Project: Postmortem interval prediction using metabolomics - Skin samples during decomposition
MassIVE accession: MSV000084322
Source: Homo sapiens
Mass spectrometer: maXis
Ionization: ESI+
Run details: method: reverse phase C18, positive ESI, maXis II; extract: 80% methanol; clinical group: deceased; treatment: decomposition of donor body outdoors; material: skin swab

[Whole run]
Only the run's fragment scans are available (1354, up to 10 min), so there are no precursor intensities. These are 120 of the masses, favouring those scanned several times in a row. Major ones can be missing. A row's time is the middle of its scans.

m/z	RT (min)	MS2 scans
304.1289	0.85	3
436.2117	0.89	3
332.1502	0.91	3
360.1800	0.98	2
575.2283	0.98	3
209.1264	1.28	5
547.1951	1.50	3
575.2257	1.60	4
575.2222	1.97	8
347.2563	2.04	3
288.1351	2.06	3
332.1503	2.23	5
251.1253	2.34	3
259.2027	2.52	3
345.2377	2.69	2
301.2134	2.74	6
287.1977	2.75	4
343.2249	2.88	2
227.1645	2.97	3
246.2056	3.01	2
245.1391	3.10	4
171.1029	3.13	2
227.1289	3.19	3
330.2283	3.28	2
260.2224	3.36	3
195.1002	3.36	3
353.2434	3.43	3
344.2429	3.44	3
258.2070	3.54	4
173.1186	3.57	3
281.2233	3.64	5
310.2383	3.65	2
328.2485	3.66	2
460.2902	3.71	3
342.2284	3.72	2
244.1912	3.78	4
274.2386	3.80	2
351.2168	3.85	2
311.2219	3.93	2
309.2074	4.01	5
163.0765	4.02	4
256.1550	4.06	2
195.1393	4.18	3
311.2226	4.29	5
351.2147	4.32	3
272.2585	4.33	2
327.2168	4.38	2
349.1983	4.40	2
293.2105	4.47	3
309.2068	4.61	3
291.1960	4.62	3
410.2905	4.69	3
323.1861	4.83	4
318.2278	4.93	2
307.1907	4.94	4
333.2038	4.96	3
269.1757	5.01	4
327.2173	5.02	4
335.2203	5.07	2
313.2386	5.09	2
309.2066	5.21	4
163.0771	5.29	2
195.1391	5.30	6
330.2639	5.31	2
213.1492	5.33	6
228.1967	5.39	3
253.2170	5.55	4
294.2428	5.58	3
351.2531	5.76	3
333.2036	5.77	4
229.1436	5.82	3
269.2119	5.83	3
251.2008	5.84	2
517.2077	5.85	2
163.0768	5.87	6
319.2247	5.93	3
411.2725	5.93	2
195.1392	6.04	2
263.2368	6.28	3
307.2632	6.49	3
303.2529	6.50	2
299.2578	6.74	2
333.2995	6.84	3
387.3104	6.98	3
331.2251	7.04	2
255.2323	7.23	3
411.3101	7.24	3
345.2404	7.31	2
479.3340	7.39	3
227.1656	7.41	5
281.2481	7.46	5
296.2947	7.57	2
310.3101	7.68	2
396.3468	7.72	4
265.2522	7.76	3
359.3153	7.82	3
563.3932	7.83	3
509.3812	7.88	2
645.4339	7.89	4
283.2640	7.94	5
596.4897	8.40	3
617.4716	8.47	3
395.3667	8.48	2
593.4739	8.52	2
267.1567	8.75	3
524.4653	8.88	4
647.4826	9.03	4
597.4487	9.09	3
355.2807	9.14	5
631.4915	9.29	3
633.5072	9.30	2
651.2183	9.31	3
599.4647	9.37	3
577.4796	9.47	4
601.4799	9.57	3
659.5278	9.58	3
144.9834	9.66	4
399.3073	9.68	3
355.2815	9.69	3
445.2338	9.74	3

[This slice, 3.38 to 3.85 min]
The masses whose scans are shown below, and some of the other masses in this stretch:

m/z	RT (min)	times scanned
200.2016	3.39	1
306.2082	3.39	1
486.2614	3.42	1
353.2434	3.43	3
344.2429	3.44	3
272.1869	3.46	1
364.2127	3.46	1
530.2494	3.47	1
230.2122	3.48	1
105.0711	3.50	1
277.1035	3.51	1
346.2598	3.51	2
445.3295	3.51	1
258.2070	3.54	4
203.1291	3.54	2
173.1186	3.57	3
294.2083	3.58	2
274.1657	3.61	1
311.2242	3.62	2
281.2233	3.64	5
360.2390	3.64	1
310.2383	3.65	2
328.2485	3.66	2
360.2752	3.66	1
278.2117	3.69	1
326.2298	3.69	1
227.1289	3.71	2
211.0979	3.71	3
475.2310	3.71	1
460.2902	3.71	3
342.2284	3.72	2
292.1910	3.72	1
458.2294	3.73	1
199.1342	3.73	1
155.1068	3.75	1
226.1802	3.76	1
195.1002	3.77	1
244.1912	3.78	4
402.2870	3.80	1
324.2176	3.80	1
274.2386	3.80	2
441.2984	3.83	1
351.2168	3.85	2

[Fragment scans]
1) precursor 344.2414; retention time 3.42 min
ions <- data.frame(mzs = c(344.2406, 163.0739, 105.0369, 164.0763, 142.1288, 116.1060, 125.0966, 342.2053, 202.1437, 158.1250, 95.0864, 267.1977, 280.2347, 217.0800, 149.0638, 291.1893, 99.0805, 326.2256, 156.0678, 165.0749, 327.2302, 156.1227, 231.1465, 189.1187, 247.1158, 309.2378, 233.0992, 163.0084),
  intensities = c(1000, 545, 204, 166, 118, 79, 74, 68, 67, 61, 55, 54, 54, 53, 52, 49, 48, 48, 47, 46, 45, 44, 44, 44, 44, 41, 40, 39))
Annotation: Tentative composition C18H34NO5+. This spectrum alone may not be enough to confirm it. Estimated probability 0.63.
Fragment ions:
344.2406 = C18H34NO5+ (precursor)
267.1977 = C16H27O3+ (C2H7NO2 lost)
202.1437 = C10H20NO3+ (C8H14O2 lost)
165.0749 = C6H13O5+ (C12H21N lost)
163.0739 = C10H11O2+
125.0966 = C8H13O+
99.0805 = C6H11O+
95.0864 = C7H11+

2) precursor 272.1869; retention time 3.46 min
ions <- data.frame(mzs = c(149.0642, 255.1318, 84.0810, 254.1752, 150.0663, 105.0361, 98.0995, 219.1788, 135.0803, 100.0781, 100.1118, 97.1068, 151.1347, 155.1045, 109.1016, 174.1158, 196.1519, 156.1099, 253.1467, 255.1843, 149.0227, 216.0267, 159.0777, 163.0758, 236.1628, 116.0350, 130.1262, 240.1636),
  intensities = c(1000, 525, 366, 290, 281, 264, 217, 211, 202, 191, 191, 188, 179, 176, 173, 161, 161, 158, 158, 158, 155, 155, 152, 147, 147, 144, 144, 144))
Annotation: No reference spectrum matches. No confident formula. Precursor loses H2O to 254.1752, CH4O to 240.1636. Fragments with one fitting formula: 109.1016 C8H13+, 100.1118 C6H14N+, 84.0810 C5H10N+.

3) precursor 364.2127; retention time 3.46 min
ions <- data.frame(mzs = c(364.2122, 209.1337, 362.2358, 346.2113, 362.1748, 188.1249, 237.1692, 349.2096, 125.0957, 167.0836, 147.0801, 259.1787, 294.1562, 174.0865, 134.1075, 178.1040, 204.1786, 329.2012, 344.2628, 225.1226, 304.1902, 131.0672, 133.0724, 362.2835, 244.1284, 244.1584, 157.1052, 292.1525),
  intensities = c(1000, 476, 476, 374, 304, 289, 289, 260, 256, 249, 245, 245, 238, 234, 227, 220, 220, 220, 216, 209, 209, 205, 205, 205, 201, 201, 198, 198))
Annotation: Tentative composition C20H30NO5+. This scan alone may not settle the call. Much of the strong signal is not assigned to this ion.

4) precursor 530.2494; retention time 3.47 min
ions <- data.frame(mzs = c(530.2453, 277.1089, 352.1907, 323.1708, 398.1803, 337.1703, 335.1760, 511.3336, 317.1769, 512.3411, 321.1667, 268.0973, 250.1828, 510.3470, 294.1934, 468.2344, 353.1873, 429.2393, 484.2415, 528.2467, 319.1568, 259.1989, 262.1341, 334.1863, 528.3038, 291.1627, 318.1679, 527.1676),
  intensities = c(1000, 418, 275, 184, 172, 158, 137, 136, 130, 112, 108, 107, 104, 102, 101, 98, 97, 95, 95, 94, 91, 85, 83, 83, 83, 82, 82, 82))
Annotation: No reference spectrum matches. Ranked ion formulas (unconfirmed): C25H41NO9P+ 0.13. Precursor loses CH2O2 to 484.2415.

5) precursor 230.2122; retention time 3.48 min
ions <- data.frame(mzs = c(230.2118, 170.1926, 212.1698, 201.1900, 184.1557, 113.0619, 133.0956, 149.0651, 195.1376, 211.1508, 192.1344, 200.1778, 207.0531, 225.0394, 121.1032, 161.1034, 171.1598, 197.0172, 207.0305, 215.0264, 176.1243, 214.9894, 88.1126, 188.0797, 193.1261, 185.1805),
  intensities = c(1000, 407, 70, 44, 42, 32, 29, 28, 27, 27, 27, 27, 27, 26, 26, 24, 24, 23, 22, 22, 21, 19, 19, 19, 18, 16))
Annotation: Tentative composition C13H28NO2+. This scan alone may not settle the call.

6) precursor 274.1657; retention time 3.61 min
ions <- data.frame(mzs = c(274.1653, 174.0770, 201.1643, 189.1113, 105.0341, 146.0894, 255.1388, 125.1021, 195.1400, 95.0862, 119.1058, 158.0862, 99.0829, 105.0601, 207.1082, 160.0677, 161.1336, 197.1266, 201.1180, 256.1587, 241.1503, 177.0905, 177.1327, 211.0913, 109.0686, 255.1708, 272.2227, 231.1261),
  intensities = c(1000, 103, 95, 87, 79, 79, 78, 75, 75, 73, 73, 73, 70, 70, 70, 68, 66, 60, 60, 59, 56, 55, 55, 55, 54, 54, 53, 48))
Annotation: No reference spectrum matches. No confident formula. Fragments with one fitting formula: 119.1058 C6H15O2+, 95.0862 C7H11+.

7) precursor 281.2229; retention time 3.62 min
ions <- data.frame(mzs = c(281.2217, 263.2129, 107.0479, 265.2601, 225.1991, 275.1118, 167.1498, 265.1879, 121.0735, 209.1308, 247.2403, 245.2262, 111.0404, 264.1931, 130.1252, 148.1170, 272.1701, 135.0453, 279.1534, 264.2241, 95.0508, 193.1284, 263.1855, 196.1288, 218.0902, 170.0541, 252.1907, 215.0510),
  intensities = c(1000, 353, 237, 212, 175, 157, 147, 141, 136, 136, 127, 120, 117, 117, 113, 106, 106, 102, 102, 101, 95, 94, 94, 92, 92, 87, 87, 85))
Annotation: Tentative composition C16H29N2O2+. This scan alone may not settle the call.

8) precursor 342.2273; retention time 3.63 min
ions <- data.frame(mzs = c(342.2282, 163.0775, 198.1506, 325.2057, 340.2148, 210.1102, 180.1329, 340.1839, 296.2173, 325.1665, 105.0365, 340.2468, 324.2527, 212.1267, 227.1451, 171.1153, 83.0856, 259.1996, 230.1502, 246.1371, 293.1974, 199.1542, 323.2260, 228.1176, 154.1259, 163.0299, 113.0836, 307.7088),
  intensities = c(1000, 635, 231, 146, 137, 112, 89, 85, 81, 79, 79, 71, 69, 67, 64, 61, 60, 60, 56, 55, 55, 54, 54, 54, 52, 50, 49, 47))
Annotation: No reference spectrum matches. No confident formula. Fragments with one fitting formula: 83.0856 C6H11+.

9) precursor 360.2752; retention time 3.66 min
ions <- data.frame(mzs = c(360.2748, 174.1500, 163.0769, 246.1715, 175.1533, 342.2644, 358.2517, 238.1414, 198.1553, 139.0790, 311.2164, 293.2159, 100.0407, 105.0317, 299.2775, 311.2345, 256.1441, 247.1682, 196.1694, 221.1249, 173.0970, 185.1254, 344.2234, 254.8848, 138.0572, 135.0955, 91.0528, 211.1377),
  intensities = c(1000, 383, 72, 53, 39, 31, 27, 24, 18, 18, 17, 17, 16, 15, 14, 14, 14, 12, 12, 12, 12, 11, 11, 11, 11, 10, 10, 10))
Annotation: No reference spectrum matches. Ranked ion formulas (unconfirmed): C19H38NO5+ 0.84. Top candidate: [M+H]+ of C19H37NO5. If C19H38NO5+: fragment formulas: 342.2644 C19H36NO4+, 246.1715 C12H24NO4+, 174.1500 C9H20NO2+, 163.0769 C10H11O2+, 100.0407 C4H6NO2+.

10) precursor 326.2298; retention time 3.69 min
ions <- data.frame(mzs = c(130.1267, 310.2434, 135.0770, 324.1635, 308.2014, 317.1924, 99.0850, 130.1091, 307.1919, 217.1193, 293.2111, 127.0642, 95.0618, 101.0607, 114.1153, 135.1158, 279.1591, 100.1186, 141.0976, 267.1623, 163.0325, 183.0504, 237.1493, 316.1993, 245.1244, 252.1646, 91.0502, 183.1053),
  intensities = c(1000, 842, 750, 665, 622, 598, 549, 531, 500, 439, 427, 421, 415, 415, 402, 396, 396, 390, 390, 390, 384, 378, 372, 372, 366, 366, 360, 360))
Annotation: Tentative composition C18H32NO4+. This scan alone may not settle the call. Much of the strong signal is not assigned to this ion.

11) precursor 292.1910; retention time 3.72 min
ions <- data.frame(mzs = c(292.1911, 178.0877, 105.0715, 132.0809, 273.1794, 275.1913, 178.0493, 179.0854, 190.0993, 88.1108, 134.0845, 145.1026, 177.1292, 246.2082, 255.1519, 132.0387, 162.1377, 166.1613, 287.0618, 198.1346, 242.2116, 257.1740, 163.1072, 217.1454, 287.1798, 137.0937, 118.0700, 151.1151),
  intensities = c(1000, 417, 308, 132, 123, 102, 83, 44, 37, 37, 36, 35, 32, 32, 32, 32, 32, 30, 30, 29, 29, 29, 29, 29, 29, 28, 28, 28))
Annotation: Tentative composition C17H26NO3+. Estimated probability 0.63.
Fragment ions:
292.1911 = C17H26NO3+ (precursor)
179.0854 = C14H11+
178.0877 = C10H12NO2+ (C7H14O lost)
178.0493 = C9H8NO3+ (C8H18 lost)
177.1292 = C12H17O+ (C5H9NO2 lost)
145.1026 = C11H13+ (C6H13NO3 lost)
132.0809 = C9H10N+ (C8H16O3 lost)
105.0715 = C8H9+ (C9H17NO3 lost)
88.1108 = C5H14N+

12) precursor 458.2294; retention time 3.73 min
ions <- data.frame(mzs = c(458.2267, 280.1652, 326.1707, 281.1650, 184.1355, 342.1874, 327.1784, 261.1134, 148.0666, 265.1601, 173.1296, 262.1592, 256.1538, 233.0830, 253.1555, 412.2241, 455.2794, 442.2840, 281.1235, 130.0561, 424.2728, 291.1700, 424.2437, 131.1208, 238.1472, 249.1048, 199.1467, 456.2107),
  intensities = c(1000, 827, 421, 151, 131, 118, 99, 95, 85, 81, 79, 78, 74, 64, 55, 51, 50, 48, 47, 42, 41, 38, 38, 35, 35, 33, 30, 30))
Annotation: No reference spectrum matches. Ranked ion formulas (unconfirmed): C21H36N3O6S+ 0.37.

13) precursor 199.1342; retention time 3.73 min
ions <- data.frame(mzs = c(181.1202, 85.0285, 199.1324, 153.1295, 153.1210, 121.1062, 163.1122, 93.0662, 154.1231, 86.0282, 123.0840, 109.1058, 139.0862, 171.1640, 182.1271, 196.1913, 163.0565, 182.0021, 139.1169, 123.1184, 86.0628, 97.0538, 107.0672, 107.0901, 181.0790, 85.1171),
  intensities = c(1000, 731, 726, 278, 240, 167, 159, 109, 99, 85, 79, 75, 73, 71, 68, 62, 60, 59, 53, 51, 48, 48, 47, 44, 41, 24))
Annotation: The ion is C11H19O3+. This scan alone may not settle the call.

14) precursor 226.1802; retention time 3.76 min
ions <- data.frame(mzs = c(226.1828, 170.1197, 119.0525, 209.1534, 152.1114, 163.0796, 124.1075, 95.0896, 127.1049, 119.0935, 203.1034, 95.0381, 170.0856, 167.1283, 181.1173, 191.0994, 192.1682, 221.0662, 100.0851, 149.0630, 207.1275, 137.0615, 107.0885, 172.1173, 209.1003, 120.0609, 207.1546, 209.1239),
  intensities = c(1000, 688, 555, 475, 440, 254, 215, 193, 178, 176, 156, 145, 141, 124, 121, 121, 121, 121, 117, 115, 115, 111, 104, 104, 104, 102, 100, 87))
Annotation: Tentative composition C13H24NO2+. Much of the strong signal is not assigned to this ion.

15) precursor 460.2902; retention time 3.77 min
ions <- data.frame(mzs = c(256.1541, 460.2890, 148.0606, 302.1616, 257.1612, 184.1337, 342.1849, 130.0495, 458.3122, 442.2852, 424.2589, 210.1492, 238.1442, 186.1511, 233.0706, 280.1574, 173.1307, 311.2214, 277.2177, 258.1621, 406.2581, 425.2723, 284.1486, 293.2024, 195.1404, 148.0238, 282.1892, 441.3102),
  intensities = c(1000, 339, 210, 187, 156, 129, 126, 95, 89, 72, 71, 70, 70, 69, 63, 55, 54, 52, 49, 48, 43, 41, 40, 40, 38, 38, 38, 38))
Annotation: Tentative composition C23H42NO8+. This spectrum alone may not be enough to confirm it. Estimated probability 0.61.
Fragment ions:
460.2890 = C23H42NO8+ (precursor)
406.2581 = C23H36NO5+ (3 H2O lost)
311.2214 = C18H31O4+ (C5H11NO4 lost)
302.1616 = C14H24NO6+ (C9H18O2 lost)
277.2177 = C18H29O2+ (C5H13NO6 lost)
256.1541 = C13H22NO4+
238.1442 = C13H20NO3+
210.1492 = C12H20NO2+
184.1337 = C10H18NO2+
173.1307 = C13H17+
148.0606 = C5H10NO4+
130.0495 = C5H8NO3+

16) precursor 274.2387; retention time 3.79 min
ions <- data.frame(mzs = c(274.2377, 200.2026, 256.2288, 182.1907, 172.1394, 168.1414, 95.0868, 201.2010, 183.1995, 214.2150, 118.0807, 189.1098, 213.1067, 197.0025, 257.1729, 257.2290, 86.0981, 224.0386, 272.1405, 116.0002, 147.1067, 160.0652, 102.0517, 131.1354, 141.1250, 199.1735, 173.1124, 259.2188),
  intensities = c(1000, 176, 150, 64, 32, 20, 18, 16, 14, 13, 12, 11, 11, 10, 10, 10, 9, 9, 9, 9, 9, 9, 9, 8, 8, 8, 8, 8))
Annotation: C15H32NO3+; most likely C15H31NO3 as [M+H]+. No structure assigned. Estimated probability 0.70.
Fragment ions:
274.2377 = C15H32NO3+ (precursor)
256.2288 = C15H30NO2+ (H2O lost)
214.2150 = C13H28NO+ (C2H4O2 lost)
200.2026 = C12H26NO+ (C3H6O2 lost)
182.1907 = C12H24N+ (C3H8O3 lost)
95.0868 = C7H11+
86.0981 = C5H12N+ (C10H20O3 lost)

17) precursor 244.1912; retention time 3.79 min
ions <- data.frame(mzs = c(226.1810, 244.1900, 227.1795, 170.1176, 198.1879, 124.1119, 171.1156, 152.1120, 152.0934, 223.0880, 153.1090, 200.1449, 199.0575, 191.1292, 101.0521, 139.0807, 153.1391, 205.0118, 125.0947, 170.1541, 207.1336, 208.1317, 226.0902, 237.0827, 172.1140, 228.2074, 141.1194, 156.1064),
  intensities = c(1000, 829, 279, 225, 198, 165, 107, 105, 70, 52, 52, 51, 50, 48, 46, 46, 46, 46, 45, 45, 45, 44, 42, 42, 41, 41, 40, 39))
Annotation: Tentative composition C13H26NO3+. This scan alone may not settle the call. Estimated probability 0.84.
Fragment ions:
244.1900 = C13H26NO3+ (precursor)
226.1810 = C13H24NO2+ (H2O lost)
170.1541 = C10H20NO+ (C3H6O2 lost)
170.1176 = C9H16NO2+ (C4H10O lost)
125.0947 = C8H13O+ (C5H13NO2 lost)
124.1119 = C8H14N+ (C5H12O3 lost)

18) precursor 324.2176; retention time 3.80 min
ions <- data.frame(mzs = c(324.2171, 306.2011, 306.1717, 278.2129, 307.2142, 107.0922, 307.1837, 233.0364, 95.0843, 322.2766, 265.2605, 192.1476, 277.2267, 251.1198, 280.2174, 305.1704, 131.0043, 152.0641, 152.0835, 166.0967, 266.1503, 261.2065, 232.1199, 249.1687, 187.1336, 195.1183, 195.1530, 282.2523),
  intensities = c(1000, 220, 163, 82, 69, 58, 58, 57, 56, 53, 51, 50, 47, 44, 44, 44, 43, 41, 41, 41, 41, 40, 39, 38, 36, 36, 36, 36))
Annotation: Tentative composition C16H31NNaO4+. This ion alone may not settle the call.

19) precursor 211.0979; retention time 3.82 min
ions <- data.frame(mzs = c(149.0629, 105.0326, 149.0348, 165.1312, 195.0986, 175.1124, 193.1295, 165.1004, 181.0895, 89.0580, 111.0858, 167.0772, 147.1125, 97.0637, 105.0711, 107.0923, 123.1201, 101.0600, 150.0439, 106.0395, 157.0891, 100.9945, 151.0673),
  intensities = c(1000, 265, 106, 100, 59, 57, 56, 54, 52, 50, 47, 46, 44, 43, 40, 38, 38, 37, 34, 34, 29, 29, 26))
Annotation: The ion is C11H15O4+. This scan alone may not settle the call. Much of the strong signal is not assigned to this ion.

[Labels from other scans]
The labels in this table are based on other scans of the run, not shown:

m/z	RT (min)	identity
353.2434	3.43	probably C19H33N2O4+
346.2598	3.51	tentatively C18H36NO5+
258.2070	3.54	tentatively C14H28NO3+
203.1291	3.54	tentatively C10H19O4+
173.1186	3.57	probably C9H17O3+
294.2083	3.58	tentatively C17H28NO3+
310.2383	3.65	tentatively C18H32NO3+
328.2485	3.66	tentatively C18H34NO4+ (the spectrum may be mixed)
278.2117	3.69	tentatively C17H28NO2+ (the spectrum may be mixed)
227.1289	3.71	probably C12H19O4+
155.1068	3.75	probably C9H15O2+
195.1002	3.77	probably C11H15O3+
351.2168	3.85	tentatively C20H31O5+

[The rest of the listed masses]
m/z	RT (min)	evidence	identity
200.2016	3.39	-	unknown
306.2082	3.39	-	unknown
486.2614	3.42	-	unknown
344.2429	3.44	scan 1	tentatively C18H34NO5+
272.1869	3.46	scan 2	unknown
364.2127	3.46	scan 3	tentatively C20H30NO5+ (the spectrum may be mixed)
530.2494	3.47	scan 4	unknown
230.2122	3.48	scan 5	tentatively C13H28NO2+
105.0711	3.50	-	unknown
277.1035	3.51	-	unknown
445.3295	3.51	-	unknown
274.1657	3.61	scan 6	unknown
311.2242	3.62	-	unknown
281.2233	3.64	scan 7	tentatively C16H29N2O2+
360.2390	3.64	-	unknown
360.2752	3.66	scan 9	unknown
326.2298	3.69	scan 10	tentatively C18H32NO4+ (the spectrum may be mixed)
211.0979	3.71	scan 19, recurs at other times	probably C11H15O4+ (the spectrum may be mixed) (perhaps background, or a peak's tail)
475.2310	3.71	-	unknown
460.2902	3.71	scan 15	tentatively C23H42NO8+
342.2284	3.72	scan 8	unknown
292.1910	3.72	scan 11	tentatively C17H26NO3+
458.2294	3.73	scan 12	unknown
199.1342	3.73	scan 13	probably C11H19O3+
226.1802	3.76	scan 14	tentatively C13H24NO2+ (the spectrum may be mixed)
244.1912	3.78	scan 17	tentatively C13H26NO3+
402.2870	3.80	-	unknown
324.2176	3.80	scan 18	tentatively C16H31NNaO4+
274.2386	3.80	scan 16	probably C15H31NO3 [M+H]+
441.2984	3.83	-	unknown